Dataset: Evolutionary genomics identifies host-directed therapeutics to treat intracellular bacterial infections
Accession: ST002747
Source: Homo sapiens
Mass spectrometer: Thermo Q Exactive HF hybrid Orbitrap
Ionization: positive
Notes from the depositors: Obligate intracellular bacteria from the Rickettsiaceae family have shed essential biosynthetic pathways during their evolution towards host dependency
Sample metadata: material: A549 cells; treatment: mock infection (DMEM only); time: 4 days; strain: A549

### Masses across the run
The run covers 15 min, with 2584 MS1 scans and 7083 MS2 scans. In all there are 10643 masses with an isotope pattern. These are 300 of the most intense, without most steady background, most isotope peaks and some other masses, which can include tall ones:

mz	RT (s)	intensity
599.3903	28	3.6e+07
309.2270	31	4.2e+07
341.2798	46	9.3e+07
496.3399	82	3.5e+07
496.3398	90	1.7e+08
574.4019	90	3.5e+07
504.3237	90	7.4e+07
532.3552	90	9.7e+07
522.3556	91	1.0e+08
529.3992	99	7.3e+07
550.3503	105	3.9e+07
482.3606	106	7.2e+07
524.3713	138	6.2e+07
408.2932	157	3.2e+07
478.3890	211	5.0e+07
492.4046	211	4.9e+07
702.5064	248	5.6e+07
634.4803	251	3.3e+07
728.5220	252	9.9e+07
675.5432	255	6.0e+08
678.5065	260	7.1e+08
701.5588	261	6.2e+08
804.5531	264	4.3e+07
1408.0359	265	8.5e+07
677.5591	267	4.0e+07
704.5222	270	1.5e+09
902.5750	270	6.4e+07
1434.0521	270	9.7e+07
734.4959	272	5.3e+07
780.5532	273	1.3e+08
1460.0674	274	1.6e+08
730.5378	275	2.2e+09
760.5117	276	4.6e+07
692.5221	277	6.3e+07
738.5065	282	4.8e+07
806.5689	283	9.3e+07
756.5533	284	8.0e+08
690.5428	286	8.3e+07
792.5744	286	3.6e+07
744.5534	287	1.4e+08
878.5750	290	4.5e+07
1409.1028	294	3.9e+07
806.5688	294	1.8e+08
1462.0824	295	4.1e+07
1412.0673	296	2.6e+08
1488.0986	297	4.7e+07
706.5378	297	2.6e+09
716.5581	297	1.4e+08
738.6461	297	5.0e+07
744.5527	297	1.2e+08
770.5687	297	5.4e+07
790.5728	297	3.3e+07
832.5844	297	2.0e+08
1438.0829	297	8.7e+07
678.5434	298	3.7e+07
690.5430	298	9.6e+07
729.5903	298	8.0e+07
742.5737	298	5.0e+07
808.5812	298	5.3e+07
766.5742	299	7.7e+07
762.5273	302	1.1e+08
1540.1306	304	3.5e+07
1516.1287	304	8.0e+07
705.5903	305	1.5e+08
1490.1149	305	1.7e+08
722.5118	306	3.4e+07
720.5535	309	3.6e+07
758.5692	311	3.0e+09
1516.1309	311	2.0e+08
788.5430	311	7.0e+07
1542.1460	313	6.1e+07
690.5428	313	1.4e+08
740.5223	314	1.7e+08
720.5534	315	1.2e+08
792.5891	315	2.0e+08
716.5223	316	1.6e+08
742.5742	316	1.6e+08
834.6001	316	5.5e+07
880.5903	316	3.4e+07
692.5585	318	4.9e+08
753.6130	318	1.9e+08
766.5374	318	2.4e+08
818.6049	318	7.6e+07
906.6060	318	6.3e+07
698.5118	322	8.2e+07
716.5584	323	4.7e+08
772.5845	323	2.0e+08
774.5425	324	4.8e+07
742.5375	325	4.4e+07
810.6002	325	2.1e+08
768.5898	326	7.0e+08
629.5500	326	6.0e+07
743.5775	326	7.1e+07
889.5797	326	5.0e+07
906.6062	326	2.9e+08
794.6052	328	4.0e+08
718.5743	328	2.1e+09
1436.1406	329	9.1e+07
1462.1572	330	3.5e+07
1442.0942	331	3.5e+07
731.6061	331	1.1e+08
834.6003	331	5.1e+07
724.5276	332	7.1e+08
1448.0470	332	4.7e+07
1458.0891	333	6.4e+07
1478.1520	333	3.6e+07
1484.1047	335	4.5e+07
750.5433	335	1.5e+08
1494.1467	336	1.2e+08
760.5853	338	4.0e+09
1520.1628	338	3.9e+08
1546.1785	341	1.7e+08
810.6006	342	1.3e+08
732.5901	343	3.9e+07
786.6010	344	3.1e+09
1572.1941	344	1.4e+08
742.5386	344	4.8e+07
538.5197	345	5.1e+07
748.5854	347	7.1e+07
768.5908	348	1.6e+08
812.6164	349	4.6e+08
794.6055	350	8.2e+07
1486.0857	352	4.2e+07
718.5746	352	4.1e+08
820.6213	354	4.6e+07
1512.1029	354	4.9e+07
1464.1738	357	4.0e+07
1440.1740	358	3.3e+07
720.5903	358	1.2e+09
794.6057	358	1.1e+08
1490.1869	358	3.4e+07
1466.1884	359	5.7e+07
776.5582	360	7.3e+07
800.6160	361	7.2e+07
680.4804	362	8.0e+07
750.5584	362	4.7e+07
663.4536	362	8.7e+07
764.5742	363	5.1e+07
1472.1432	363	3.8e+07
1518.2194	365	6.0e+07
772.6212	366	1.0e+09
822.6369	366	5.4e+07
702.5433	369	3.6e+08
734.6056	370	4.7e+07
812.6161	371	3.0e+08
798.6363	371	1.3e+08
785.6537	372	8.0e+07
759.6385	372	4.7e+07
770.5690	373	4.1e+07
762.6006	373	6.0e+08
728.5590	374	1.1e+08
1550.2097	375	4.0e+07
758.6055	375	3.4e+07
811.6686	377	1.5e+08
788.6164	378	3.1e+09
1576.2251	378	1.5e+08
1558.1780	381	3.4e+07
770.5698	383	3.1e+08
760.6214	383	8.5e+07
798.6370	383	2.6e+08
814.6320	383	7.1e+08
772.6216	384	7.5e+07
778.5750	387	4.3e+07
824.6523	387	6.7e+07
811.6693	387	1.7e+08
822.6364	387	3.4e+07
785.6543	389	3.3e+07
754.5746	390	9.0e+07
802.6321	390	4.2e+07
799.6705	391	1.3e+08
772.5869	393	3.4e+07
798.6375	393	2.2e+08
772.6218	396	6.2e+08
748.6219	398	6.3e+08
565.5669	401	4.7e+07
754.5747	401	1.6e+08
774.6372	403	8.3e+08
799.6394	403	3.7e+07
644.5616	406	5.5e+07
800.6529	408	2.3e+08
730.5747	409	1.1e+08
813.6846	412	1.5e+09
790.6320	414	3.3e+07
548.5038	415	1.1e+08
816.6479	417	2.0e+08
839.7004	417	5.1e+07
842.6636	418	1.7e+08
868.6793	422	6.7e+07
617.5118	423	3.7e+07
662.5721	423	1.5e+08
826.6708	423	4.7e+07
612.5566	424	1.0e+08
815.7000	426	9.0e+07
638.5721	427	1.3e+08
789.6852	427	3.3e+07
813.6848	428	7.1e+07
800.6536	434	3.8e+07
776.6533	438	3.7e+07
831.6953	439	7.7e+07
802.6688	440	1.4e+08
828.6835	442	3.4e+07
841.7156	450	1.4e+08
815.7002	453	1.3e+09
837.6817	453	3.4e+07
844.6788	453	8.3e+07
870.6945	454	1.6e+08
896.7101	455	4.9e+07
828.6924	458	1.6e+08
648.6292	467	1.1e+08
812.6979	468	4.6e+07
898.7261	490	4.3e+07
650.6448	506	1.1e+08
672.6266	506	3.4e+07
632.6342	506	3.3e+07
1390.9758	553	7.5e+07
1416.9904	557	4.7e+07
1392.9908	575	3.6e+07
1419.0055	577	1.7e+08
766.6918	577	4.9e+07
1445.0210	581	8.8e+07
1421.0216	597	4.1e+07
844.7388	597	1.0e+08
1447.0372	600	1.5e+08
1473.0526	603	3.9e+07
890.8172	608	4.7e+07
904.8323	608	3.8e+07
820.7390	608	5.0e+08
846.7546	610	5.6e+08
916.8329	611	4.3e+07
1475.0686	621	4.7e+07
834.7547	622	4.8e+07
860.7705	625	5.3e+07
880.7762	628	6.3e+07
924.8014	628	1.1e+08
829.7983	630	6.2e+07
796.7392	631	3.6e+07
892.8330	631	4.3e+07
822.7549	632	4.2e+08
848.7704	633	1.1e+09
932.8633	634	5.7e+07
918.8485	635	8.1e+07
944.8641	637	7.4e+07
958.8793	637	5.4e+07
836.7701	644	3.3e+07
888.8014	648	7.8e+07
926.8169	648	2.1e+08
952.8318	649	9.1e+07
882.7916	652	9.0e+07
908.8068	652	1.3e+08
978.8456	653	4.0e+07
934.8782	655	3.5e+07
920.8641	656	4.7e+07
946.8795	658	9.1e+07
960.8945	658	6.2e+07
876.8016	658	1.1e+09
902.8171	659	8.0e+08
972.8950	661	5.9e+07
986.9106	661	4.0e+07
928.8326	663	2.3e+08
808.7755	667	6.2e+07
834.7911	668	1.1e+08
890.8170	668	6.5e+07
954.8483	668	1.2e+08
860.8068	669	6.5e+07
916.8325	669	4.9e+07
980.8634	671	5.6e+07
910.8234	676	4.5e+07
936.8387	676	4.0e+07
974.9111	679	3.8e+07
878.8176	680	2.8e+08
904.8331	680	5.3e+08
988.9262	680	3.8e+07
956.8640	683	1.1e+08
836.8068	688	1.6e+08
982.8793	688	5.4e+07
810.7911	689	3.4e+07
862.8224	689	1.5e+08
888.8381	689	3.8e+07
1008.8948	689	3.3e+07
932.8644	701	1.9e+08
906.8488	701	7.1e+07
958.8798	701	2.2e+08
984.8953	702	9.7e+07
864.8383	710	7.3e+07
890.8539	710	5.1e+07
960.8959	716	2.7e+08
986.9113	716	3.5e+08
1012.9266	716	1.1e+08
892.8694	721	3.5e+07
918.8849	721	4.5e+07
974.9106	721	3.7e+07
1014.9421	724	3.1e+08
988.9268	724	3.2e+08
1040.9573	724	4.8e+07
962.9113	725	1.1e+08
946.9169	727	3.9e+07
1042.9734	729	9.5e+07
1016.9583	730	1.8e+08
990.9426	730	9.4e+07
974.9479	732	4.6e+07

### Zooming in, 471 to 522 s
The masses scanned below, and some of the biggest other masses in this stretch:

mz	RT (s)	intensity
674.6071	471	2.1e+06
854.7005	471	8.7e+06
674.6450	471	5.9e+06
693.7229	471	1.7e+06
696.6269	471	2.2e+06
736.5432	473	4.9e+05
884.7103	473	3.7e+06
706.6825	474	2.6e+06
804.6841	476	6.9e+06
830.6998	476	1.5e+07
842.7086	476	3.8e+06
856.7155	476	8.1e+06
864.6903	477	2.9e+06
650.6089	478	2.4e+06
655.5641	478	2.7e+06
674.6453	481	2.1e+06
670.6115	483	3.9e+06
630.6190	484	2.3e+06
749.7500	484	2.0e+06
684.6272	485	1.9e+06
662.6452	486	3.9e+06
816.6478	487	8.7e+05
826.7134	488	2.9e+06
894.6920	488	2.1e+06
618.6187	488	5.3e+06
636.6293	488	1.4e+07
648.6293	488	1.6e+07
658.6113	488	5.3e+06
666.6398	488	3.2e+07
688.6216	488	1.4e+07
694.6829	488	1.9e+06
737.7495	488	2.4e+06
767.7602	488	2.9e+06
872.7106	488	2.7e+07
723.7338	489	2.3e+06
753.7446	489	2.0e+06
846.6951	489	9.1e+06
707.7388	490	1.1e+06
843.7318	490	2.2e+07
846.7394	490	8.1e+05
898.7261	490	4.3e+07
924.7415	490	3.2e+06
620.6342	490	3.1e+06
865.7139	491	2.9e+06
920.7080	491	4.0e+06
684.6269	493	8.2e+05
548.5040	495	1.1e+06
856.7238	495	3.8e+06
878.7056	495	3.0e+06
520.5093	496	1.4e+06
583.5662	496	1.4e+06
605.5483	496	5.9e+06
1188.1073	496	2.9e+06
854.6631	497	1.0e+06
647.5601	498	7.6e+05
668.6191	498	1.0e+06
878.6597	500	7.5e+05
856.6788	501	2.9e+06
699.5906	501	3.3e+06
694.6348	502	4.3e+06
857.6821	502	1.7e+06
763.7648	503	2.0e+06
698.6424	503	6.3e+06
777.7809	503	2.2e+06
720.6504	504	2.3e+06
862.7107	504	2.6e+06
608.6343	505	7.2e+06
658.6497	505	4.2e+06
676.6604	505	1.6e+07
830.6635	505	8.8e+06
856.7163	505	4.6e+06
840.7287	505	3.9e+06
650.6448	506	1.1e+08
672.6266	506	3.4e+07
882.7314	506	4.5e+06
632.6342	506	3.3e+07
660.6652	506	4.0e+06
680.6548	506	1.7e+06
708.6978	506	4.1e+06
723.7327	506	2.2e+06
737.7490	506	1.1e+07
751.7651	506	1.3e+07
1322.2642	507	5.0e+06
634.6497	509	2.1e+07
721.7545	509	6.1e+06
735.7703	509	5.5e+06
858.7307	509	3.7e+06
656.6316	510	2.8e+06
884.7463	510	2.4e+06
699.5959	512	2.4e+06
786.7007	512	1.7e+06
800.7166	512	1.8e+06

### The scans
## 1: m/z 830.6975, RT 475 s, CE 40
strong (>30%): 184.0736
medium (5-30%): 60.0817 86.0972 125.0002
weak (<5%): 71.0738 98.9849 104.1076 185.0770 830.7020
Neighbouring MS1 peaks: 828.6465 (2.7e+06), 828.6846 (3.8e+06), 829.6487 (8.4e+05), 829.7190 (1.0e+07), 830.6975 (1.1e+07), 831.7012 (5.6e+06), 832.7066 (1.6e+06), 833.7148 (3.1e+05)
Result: Level 3: PC O-40:1 | C48H96NO7P | [M+H]+.
Peaks: 60.0817 C3H10N+; 86.0972 C5H12N+; 125.0002 C2H6O4P+; 184.0736 C5H15NO4P+; 830.7020 C48H97NO7P+ (precursor)

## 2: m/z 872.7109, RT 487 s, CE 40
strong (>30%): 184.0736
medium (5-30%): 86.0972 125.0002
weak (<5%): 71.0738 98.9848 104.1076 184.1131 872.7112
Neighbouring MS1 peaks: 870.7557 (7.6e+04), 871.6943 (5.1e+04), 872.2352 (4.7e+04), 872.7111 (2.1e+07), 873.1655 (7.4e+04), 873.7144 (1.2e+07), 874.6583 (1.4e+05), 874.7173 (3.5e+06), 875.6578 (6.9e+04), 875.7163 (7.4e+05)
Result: Level 3: PC 42:1 | C50H98NO8P | [M+H]+.
Peaks: 86.0972 C5H12N+; 125.0002 C2H6O4P+; 184.0736 C5H15NO4P+; 872.7112 C50H99NO8P+ (precursor)

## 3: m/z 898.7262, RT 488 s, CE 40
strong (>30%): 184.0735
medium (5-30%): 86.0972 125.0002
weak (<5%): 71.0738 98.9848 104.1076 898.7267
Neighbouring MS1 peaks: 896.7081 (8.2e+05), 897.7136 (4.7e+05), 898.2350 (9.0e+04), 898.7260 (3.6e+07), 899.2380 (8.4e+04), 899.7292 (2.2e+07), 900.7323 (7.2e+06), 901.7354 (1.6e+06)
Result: Lipid: PC 44:2 (C52H100NO8P, [M+H]+).
Peaks: 86.0972 C5H12N+; 125.0002 C2H6O4P+; 184.0735 C5H15NO4P+; 898.7267 C52H101NO8P+ (precursor)

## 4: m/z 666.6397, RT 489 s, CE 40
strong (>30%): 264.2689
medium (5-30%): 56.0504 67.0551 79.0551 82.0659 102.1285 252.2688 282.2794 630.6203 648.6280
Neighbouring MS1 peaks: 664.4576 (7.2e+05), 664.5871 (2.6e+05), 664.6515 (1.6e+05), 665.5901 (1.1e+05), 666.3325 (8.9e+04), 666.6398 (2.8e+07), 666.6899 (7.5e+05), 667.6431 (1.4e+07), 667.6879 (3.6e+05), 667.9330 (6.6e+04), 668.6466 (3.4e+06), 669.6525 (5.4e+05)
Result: Ion formula C42H84NO4+; adduct and structure open.

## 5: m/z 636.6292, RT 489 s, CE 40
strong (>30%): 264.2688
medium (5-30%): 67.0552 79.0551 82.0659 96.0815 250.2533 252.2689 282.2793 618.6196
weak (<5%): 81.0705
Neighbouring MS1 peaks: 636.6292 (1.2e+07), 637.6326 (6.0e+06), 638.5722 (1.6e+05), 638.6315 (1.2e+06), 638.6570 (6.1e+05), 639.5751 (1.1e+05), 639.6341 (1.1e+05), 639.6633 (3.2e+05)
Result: Level 3: Cer 18:1;O2/23:0 | C41H81NO3 | [M+H]+.
Peaks: 67.0552 C5H7+; 79.0551 C6H7+; 81.0705 C6H9+; 82.0659 C5H8N+; 96.0815 C6H10N+

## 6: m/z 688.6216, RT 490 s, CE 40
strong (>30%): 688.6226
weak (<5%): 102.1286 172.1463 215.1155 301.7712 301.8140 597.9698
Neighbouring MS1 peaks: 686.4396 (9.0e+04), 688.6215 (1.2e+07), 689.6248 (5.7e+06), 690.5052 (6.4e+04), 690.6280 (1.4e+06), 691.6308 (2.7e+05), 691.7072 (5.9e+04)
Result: Comes out with scan 4, and together they fit one molecule, C42H83NO4, as [M+H]+ there and [M+Na]+ here. The ion is then C42H83NNaO4+.

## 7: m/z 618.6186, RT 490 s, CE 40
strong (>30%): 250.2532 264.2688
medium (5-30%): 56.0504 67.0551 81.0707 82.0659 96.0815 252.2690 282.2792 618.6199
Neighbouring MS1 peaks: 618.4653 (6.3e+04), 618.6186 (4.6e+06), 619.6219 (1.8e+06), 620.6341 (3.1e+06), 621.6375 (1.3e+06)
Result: Appears at about the same time as scan 5, and together they fit one molecule, C41H81NO3, as [M+H]+ there and [M+H-H2O]+ here. Cer 41:1;O2, C41H81NO3, [M+H-H2O]+; ceramide by its class-specific fragments.
Peaks: 56.0504 C3H6N+; 67.0551 C5H7+; 81.0707 C6H9+; 82.0659 C5H8N+; 96.0815 C6H10N+; 618.6199 C41H80NO2+ (precursor)

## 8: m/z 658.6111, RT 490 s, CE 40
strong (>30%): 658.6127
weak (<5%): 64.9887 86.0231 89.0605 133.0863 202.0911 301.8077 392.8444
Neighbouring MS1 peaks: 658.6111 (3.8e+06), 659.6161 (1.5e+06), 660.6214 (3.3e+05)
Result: Comes out with scan 5, and together they fit one molecule, C41H81NO3, as [M+H]+ there and [M+Na]+ here. That would make the ion C41H81NNaO3+.

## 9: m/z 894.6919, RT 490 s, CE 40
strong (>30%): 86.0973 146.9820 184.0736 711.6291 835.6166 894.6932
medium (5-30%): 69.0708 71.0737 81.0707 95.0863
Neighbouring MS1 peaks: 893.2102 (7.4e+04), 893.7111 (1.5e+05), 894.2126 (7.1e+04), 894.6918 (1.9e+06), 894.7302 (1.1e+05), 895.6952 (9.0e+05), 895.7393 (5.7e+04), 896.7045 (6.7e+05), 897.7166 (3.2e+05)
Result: Appears at about the same time as scan 2, and together they fit one molecule, C50H98NO8P, as [M+H]+ there and [M+Na]+ here. That would make the ion C50H98NNaO8P+.
Peaks: 69.0708 C5H9+; 81.0707 C6H9+; 86.0973 C5H12N+; 95.0863 C7H11+; 146.9820 C2H5NaO4P+; 711.6291 C45H84NaO4+; 894.6932 C50H98NNaO8P+ (precursor)

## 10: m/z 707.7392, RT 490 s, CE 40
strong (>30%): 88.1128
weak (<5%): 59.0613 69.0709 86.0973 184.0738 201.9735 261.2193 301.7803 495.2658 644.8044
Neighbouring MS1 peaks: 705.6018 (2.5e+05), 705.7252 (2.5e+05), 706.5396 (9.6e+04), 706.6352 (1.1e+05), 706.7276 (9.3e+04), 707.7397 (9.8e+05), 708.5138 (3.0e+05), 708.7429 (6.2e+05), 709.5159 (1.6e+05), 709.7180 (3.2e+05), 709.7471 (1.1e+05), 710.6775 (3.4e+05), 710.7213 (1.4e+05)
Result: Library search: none. Formula candidates: C46H95N2O2+, score 0.64. The first would be C46H94N2O2 as [M+H]+. Small ions: 88.1128 C5H14N+.

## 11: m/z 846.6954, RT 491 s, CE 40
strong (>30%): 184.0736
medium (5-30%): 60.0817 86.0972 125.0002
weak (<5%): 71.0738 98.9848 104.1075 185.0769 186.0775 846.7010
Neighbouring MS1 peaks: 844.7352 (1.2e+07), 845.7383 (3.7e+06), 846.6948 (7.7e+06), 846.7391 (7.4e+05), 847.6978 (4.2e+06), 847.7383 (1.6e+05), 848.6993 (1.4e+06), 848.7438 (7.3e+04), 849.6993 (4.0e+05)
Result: Fragments are those of a phosphatidylcholine. Mass fits PC 40:0, C48H96NO8P, as [M+H]+.
Peaks: 60.0817 C3H10N+; 86.0972 C5H12N+; 125.0002 C2H6O4P+; 184.0736 C5H15NO4P+; 846.7010 C48H97NO8P+ (precursor)

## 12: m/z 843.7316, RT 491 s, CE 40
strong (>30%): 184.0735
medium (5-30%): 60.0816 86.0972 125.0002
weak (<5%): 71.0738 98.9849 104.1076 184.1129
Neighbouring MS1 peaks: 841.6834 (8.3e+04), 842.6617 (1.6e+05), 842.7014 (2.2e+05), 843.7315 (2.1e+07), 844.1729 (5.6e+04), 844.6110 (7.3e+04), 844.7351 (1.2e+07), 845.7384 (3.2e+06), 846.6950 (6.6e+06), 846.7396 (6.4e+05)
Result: sphingomyelin; SM 44:1;O2; C49H99N2O6P; [M+H]+.
Peaks: 60.0816 C3H10N+; 86.0972 C5H12N+; 125.0002 C2H6O4P+; 184.0735 C5H15NO4P+

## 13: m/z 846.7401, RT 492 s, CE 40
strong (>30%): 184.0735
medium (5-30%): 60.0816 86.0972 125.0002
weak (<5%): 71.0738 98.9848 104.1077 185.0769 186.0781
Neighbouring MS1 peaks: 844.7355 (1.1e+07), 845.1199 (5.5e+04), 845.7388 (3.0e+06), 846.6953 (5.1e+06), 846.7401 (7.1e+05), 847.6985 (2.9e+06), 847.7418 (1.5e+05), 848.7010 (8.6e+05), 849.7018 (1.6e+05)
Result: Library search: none. No formula scored well. Small ions: 86.0972 C5H12N+, 60.0816 C3H10N+. The spectrum may be mixed.

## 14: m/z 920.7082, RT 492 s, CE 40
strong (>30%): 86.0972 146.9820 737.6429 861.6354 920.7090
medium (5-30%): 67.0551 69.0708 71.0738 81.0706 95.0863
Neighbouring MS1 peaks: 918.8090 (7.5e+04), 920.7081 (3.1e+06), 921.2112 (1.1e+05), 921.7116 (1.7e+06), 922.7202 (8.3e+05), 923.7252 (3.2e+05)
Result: Comes out with scan 3, and the two masses fit one molecule, C52H100NO8P, as [M+H]+ there and [M+Na]+ here. So this ion is probably C52H100NNaO8P+.
Peaks: 67.0551 C5H7+; 69.0708 C5H9+; 81.0706 C6H9+; 86.0972 C5H12N+; 95.0863 C7H11+; 146.9820 C2H5NaO4P+; 920.7090 C52H100NNaO8P+ (precursor)

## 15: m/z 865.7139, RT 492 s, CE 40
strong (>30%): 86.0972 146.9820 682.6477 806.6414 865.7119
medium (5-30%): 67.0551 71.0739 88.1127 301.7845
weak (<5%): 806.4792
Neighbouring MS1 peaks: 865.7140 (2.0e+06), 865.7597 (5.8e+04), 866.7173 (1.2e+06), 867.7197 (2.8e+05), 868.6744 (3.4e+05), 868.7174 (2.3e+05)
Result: Comes out with scan 12, and together they fit one molecule, C49H99N2O6P, as [M+H]+ there and [M+Na]+ here. Lipid SM 44:1;O2 (C49H99N2O6P, [M+Na]+); chains and positions are not fixed. Another ion of the same compound would help confirm this. (p = 0.90).
Peaks: 67.0551 C5H7+; 86.0972 C5H12N+; 88.1127 C5H14N+; 146.9820 C2H5NaO4P+; 865.7119 C49H99N2NaO6P+ (precursor)

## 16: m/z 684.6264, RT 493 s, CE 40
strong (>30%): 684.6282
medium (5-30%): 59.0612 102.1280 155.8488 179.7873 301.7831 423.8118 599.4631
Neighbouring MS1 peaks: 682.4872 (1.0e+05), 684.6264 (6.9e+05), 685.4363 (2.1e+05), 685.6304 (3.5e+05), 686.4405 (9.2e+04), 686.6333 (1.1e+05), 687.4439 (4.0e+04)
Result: Ion formula C43H83NNaO3+; adduct and structure open. Another ion of the same compound would help confirm this.

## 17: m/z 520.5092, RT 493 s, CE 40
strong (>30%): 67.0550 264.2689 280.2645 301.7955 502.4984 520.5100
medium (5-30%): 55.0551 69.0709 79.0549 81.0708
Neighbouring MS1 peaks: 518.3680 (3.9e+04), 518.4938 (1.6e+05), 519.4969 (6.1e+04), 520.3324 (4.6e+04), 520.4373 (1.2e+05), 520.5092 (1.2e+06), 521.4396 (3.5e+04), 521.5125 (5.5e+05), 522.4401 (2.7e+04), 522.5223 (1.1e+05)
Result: Ion formula C34H66NO2+; adduct and structure open. (p = 0.99).
Peaks: 55.0551 C4H7+; 67.0550 C5H7+; 69.0709 C5H9+; 79.0549 C6H7+; 81.0708 C6H9+; 280.2645 C18H34NO+; 520.5100 C34H66NO2+ (precursor)

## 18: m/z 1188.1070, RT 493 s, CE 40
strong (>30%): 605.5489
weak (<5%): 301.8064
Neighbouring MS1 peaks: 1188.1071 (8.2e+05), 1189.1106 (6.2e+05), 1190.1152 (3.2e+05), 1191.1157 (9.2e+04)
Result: Best ion formula, uncertain: C74H148NaO8+. Another ion of the same compound would help confirm this. Some main peaks are unassigned, so the spectrum may be mixed.

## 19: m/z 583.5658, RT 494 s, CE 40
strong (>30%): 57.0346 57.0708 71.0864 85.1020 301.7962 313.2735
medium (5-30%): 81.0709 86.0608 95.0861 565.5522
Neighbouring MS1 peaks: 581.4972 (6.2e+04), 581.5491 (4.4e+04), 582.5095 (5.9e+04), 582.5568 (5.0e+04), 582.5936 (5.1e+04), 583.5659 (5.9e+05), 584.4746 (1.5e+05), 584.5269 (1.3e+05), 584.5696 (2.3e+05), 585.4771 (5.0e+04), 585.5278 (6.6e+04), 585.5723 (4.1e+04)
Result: Best ion formula, uncertain: C37H75O4+. A better scan would help confirm this. (p = 0.70).
Peaks: 57.0346 C3H5O+; 57.0708 C4H9+; 71.0864 C5H11+; 81.0709 C6H9+; 85.1020 C6H13+; 95.0861 C7H11+

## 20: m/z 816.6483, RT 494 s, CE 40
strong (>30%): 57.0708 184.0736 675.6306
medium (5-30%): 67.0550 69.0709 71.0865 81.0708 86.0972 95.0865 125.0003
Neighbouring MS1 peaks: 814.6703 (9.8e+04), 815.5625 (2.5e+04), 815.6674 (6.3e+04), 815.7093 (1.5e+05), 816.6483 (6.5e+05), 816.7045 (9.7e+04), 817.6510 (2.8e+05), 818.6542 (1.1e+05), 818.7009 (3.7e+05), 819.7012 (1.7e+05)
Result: Ion formula C46H91NO8P+; adduct and structure open. (p = 0.97). Class: Glycerophospholipids.
Peaks: 57.0708 C4H9+; 67.0550 C5H7+; 69.0709 C5H9+; 71.0865 C5H11+; 81.0708 C6H9+; 86.0972 C5H12N+; 95.0865 C7H11+; 125.0003 C2H6O4P+; 184.0736 C5H15NO4P+; 675.6306 C44H83O4+

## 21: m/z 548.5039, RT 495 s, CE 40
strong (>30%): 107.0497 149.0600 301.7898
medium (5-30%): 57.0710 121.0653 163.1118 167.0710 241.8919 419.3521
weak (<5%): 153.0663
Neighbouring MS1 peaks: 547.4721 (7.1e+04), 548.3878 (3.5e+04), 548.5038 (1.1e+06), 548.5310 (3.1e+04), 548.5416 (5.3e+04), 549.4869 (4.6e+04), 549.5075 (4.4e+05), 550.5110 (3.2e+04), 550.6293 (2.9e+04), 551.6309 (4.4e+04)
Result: [M+NH4]+ of C35H62O3; probably Irganox 1076, CCCCCCCCCCCCCCCCCCOC(=O)CCc1cc(C(C)(C)C)c(O)c(C(C)(C)C)c1 or a near isomer. (p = 0.79).
Peaks: 57.0710 C4H9+; 107.0497 C7H7O+; 121.0653 C8H9O+; 149.0600 C9H9O2+; 163.1118 C11H15O+; 167.0710 C9H11O3+

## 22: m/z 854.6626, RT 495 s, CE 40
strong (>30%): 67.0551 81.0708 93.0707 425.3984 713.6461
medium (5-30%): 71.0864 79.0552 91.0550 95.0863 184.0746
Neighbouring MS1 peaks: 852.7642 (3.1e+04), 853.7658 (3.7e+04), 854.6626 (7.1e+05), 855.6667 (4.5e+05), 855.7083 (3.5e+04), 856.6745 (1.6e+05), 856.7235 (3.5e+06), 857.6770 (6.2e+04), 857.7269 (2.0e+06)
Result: Ion formula C49H93NO8P+; adduct and structure open. (p = 0.99).
Peaks: 67.0551 C5H7+; 71.0864 C5H11+; 79.0552 C6H7+; 81.0708 C6H9+; 91.0550 C7H7+; 93.0707 C7H9+; 95.0863 C7H11+; 184.0746 C5H15NO4P+

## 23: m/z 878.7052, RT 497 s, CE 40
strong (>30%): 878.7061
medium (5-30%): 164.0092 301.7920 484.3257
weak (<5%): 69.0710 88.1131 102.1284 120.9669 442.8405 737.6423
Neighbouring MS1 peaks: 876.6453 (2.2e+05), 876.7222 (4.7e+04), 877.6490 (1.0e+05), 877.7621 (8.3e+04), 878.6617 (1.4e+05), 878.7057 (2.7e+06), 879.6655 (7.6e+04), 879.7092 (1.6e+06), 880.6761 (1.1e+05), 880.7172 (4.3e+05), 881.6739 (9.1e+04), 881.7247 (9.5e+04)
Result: Best ion formula, uncertain: C50H97NNaO9+. Another ion of the same compound would help confirm this.

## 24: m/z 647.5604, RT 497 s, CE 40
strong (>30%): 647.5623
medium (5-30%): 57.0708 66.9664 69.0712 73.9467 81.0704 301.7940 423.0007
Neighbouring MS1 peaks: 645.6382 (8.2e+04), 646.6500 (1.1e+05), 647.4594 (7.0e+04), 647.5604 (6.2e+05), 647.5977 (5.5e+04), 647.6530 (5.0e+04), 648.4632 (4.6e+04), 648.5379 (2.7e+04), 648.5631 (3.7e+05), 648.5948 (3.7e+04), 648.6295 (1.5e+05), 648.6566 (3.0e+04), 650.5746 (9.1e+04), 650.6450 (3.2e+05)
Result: Best ion formula, uncertain: C41H75O5+. (p = 0.64).
Peaks: 57.0708 C4H9+; 69.0712 C5H9+; 81.0704 C6H9+; 647.5623 C41H75O5+ (precursor)

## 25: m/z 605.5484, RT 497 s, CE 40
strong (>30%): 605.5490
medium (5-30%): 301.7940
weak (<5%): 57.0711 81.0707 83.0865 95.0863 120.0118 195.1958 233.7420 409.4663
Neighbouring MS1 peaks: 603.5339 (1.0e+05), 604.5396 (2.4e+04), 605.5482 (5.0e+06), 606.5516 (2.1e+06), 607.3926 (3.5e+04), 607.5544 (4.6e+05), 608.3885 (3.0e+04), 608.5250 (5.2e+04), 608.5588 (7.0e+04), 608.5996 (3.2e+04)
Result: Best ion formula, uncertain: C37H74NaO4+. Another ion of the same compound would help confirm this.

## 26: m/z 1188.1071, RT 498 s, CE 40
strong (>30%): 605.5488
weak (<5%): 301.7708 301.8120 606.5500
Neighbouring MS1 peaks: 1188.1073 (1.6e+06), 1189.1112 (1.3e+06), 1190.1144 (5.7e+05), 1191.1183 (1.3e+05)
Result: Best ion formula, uncertain: C74H148NaO8+. Another ion of the same compound would help confirm this. Some main peaks are unassigned, so the spectrum may be mixed.

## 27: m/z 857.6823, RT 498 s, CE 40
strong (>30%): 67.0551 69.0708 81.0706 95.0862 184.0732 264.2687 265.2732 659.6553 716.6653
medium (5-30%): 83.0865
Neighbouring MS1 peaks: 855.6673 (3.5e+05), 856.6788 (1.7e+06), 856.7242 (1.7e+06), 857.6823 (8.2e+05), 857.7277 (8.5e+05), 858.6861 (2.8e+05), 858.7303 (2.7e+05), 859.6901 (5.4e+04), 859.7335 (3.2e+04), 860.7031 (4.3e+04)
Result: Ion formula C49H95NO8P+; adduct and structure open. What was isolated is the M+1 isotope of that ion. (p = 0.97) The spectrum may be mixed.

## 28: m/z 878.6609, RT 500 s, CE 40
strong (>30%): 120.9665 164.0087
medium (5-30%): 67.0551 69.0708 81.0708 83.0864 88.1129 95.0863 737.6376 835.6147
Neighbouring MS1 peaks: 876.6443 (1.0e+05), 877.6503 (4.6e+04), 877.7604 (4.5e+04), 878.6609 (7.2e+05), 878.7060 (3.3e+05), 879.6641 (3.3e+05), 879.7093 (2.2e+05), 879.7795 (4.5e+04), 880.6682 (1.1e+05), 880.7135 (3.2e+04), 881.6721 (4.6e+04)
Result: Best ion formula, uncertain: C49H94NNaO8P+. (p = 0.82). Class: Glycerophospholipids.
Peaks: 67.0551 C5H7+; 69.0708 C5H9+; 81.0708 C6H9+; 83.0864 C6H11+; 88.1129 C5H14N+; 95.0863 C7H11+; 164.0087 C2H8NNaO4P+

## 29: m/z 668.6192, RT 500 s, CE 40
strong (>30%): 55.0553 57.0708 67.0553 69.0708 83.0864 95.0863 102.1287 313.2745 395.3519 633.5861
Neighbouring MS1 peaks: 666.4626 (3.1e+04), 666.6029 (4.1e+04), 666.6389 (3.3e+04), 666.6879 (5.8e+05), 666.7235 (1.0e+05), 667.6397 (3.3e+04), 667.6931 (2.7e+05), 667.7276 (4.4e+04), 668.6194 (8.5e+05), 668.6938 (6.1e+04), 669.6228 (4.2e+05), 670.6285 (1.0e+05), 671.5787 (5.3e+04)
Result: Ion formula C41H82NO5+; adduct and structure open. (p = 1.00). Class: Glycerolipids.
Peaks: 55.0553 C4H7+; 57.0708 C4H9+; 67.0553 C5H7+; 69.0708 C5H9+; 83.0864 C6H11+; 95.0863 C7H11+; 633.5861 C41H77O4+ loss of H2O + NH3

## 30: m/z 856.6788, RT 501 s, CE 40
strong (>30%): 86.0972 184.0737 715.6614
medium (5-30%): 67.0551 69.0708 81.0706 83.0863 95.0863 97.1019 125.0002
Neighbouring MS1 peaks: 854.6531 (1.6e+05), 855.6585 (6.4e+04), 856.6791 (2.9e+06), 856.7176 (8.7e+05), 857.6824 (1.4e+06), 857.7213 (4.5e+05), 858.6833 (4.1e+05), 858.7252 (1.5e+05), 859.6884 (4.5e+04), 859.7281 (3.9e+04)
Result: Ion formula C49H95NO8P+; adduct and structure open. (p = 0.99).
Peaks: 67.0551 C5H7+; 69.0708 C5H9+; 81.0706 C6H9+; 83.0863 C6H11+; 86.0972 C5H12N+; 95.0863 C7H11+; 97.1019 C7H13+; 125.0002 C2H6O4P+; 184.0737 C5H15NO4P+

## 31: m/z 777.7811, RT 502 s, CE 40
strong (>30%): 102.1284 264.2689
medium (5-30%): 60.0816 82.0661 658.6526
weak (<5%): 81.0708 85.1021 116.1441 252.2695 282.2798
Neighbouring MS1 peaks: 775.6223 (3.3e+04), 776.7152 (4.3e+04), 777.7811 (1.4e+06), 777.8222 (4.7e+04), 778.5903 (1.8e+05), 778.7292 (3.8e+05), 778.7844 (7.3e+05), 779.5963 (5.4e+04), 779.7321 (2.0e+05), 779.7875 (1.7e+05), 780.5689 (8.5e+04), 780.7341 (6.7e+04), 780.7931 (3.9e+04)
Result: Best ion formula, uncertain: C50H101N2O3+. (p = 0.61).
Peaks: 60.0816 C3H10N+; 82.0661 C5H8N+; 102.1284 C6H16N+

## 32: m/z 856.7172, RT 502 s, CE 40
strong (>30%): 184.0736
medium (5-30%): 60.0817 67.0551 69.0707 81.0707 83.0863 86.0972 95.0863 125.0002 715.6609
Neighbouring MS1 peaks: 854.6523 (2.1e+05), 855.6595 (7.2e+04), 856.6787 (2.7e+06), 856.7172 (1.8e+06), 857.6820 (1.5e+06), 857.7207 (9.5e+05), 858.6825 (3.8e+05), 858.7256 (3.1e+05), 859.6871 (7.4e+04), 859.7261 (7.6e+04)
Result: Ion C50H99NO7P+, likely [M+H]+ of C50H98NO7P; structure open. (p = 0.82) The spectrum may be mixed.
Peaks: 60.0817 C3H10N+; 67.0551 C5H7+; 69.0707 C5H9+; 81.0707 C6H9+; 83.0863 C6H11+; 86.0972 C5H12N+; 95.0863 C7H11+; 125.0002 C2H6O4P+; 184.0736 C5H15NO4P+

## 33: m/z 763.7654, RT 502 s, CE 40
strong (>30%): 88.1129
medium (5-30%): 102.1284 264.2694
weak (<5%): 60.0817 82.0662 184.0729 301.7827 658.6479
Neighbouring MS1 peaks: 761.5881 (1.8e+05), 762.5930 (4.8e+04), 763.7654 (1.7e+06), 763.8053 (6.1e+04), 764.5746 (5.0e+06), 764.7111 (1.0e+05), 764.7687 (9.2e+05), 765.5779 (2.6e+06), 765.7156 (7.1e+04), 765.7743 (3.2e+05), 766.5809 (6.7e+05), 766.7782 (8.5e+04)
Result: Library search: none. No formula scored well. Small ions: 102.1284 C6H16N+, 88.1129 C5H14N+.

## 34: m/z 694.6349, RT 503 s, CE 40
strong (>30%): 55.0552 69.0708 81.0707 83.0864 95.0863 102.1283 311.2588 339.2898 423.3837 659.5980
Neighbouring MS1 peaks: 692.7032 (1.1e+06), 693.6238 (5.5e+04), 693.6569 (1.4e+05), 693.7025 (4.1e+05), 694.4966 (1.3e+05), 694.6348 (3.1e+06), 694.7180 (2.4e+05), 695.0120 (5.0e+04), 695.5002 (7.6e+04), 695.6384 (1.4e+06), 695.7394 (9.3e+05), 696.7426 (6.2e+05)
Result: Ion formula C43H84NO5+; adduct and structure open. (p = 0.99).
Peaks: 55.0552 C4H7+; 69.0708 C5H9+; 81.0707 C6H9+; 83.0864 C6H11+; 95.0863 C7H11+

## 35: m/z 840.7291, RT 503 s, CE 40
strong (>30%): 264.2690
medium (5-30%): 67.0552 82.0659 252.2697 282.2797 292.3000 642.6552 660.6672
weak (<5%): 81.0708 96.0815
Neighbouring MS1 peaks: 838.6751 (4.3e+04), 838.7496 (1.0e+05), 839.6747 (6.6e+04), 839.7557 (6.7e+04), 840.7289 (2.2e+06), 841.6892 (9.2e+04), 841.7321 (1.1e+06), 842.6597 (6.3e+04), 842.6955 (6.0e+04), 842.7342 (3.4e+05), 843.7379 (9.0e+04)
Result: The fragments point to hexosylceramide: HexCer 18:1;O2/26:0, C50H97NO8, [M+H]+. Double-bond positions are not determined.
Peaks: 67.0552 C5H7+; 81.0708 C6H9+; 82.0659 C5H8N+; 96.0815 C6H10N+; 252.2697 C17H34N+; 660.6672 C44H86NO2+

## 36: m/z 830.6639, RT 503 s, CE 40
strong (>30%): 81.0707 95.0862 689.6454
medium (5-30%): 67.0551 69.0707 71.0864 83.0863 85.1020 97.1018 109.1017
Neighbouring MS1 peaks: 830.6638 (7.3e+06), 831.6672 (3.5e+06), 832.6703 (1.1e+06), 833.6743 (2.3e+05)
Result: Ion formula C47H93NO8P+; adduct and structure open. (p = 0.99). Class: Glycerophospholipids.
Peaks: 67.0551 C5H7+; 69.0707 C5H9+; 71.0864 C5H11+; 81.0707 C6H9+; 83.0863 C6H11+; 85.1020 C6H13+; 95.0862 C7H11+; 97.1018 C7H13+; 109.1017 C8H13+

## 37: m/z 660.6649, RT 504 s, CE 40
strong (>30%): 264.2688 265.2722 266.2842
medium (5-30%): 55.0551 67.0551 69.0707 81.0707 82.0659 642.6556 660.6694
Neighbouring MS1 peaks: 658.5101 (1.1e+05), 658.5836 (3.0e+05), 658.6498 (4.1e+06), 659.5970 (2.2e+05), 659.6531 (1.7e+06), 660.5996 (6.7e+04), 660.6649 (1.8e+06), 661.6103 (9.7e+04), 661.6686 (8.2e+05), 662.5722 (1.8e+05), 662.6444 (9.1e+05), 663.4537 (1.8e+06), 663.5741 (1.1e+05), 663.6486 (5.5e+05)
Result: Comes out with scan 35, whose fragments include this mass, so it may be a piece formed before the scan. From this scan alone: Lipid: Cer 18:1;O2/26:0 (C44H87NO3, [M+H-H2O]+).
Peaks: 55.0551 C4H7+; 67.0551 C5H7+; 69.0707 C5H9+; 81.0707 C6H9+; 82.0659 C5H8N+; 660.6694 C44H86NO2+ (precursor)

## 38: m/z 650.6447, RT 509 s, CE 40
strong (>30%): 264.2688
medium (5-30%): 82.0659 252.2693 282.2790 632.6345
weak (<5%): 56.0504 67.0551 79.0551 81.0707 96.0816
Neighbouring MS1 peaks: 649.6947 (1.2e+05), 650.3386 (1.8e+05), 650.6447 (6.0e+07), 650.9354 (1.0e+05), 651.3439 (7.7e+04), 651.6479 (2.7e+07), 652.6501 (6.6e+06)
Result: Ion formula C42H84NO3+; adduct and structure open.

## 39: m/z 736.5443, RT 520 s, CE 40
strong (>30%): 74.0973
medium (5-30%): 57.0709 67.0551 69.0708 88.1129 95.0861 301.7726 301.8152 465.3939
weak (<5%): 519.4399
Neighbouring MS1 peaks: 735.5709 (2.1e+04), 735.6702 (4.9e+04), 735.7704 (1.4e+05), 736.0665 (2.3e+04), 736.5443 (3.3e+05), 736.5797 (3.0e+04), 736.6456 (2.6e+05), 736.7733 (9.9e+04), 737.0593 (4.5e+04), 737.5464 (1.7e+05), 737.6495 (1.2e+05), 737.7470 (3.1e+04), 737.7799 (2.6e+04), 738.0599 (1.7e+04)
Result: Best ion formula, uncertain: C51H71NNaO+. A better scan would help confirm this. (p = 0.82) The spectrum may be mixed.
Peaks: 57.0709 C4H9+; 67.0551 C5H7+; 69.0708 C5H9+; 74.0973 C4H12N+; 88.1129 C5H14N+; 95.0861 C7H11+

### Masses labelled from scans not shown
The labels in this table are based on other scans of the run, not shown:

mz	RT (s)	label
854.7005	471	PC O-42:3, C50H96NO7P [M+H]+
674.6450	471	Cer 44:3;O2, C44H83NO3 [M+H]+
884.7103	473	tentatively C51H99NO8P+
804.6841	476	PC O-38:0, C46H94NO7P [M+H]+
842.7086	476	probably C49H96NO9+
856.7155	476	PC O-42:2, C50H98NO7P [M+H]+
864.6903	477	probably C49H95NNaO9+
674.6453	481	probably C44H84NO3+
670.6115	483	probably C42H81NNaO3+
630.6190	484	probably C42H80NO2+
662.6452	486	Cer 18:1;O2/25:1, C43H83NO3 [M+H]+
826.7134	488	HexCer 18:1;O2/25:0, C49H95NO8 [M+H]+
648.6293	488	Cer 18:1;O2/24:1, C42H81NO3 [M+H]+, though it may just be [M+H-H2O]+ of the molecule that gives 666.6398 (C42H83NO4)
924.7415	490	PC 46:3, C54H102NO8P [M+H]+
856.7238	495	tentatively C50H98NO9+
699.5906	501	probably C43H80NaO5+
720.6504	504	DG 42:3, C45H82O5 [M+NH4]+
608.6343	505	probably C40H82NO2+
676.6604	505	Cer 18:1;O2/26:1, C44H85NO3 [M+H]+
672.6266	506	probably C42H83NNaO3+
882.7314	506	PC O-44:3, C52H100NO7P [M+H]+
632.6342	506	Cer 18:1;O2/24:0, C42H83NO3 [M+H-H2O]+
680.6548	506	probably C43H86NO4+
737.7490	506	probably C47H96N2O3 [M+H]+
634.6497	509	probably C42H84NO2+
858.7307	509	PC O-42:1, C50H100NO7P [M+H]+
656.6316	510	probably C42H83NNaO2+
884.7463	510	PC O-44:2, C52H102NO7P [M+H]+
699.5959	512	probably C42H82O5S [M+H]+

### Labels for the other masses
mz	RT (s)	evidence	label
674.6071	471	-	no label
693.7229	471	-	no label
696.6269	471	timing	probably [M+Na]+ of the molecule that gives 674.6450 (Cer 44:3;O2)
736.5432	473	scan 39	tentatively C51H71NNaO+ (the spectrum may be mixed)
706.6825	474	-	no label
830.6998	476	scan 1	PC O-40:1, C48H96NO7P [M+H]+
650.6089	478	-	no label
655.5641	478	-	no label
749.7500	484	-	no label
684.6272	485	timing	probably [M+Na]+ of the molecule that gives 662.6452 (Cer 18:1;O2/25:1)
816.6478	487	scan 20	C46H91NO8P+
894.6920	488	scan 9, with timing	probably [M+Na]+ of the molecule that gives 872.7106 (PC 42:1)
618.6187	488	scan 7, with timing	probably [M+H-H2O]+ of the molecule that gives 636.6293 (Cer 18:1;O2/23:0)
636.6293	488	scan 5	Cer 18:1;O2/23:0, C41H81NO3 [M+H]+
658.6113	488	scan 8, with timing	probably [M+Na]+ of the molecule that gives 636.6293 (Cer 18:1;O2/23:0)
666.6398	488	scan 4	probably C42H84NO4+, which with 688.6216 fits [M+H]+ of C42H83NO4
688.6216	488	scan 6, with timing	probably [M+Na]+ of the molecule that gives 666.6398 (C42H83NO4)
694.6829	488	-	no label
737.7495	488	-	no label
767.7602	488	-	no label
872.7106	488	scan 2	PC 42:1, C50H98NO8P [M+H]+
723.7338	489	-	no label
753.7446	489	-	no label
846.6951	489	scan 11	PC 40:0, C48H96NO8P [M+H]+
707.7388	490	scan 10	no label
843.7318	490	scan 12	SM 44:1;O2, C49H99N2O6P [M+H]+
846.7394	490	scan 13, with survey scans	probably an isotope peak of 843.7318
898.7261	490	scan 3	PC 44:2, C52H100NO8P [M+H]+
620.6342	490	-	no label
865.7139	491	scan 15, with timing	probably [M+Na]+ of the molecule that gives 843.7318 (SM 44:1;O2)
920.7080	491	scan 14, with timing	probably [M+Na]+ of the molecule that gives 898.7261 (PC 44:2)
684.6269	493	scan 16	probably C43H83NNaO3+
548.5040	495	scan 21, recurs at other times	likely Irganox 1076 or an isomer, C35H62O3 [M+NH4]+, usually a lab contaminant (perhaps background, or a peak's tail)
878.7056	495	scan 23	tentatively C50H97NNaO9+
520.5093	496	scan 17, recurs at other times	C34H66NO2+ (perhaps background, or a peak's tail)
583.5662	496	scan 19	tentatively C37H75O4+
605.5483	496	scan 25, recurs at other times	tentatively C37H74NaO4+ (perhaps background, or a peak's tail)
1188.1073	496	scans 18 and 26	tentatively C74H148NaO8+ (the spectrum may be mixed)
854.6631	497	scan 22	C49H93NO8P+
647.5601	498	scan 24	tentatively C41H75O5+
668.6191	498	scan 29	C41H82NO5+
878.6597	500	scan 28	tentatively C49H94NNaO8P+
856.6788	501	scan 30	C49H95NO8P+
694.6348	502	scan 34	C43H84NO5+
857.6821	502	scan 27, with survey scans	probably an isotope peak of 856.6788
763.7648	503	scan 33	no label
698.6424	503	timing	probably [M+Na]+ of the molecule that gives 676.6604 (Cer 18:1;O2/26:1)
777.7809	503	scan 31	tentatively C50H101N2O3+
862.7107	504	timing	probably [M+Na]+ of the molecule that gives 840.7287 (HexCer 18:1;O2/26:0)
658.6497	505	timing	probably [M+H-H2O]+ of the molecule that gives 676.6604 (Cer 18:1;O2/26:1)
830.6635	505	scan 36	C47H93NO8P+
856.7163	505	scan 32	probably C50H98NO7P [M+H]+ (the spectrum may be mixed)
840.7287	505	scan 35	HexCer 18:1;O2/26:0, C50H97NO8 [M+H]+
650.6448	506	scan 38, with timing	probably [M+H]+ of the molecule that gives 632.6342 (Cer 18:1;O2/24:0)
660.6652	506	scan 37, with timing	Cer 18:1;O2/26:0, C44H87NO3 [M+H-H2O]+, though it may just be an in-source fragment of the molecule that gives 840.7287 (HexCer 18:1;O2/26:0)
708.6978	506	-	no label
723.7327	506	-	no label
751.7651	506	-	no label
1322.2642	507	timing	probably [2M+Na]+ of the molecule that gives 632.6342 (Cer 18:1;O2/24:0)
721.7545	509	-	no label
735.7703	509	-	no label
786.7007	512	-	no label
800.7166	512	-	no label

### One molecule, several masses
- At 471 s, 2 masses probably come from one molecule, Cer 44:3;O2 (C44H83NO3): 674.6450 [M+H]+ and 696.6269 [M+Na]+.
- At 486 s, 2 masses probably come from one molecule, Cer 18:1;O2/25:1 (C43H83NO3): 662.6452 [M+H]+ and 684.6272 [M+Na]+.
- At 488 s, 2 masses probably come from one molecule, PC 42:1 (C50H98NO8P): 872.7106 [M+H]+ and 894.6920 [M+Na]+.
- At 488 s, 3 masses probably come from one molecule, Cer 18:1;O2/23:0 (C41H81NO3): 636.6293 [M+H]+, 658.6113 [M+Na]+ and 618.6187 [M+H-H2O]+.
- At 488 s, 2 masses probably come from one molecule, C42H83NO4: 666.6398 [M+H]+ and 688.6216 [M+Na]+.
- At 490 s, 2 masses probably come from one molecule, PC 44:2 (C52H100NO8P): 898.7261 [M+H]+ and 920.7080 [M+Na]+.
- At 490 s, 2 masses probably come from one molecule, SM 44:1;O2 (C49H99N2O6P): 843.7318 [M+H]+ and 865.7139 [M+Na]+.
- At 505 s, 3 masses probably come from one molecule, Cer 18:1;O2/26:1 (C44H85NO3): 676.6604 [M+H]+, 698.6424 [M+Na]+ and 658.6497 [M+H-H2O]+.
- At 505 s, 2 masses probably come from one molecule, HexCer 18:1;O2/26:0 (C50H97NO8): 840.7287 [M+H]+ and 862.7107 [M+Na]+.
- At 506 s, 3 masses probably come from one molecule, Cer 18:1;O2/24:0 (C42H83NO3): 632.6342 [M+H-H2O]+, 650.6448 [M+H]+ and 1322.2642 [2M+Na]+.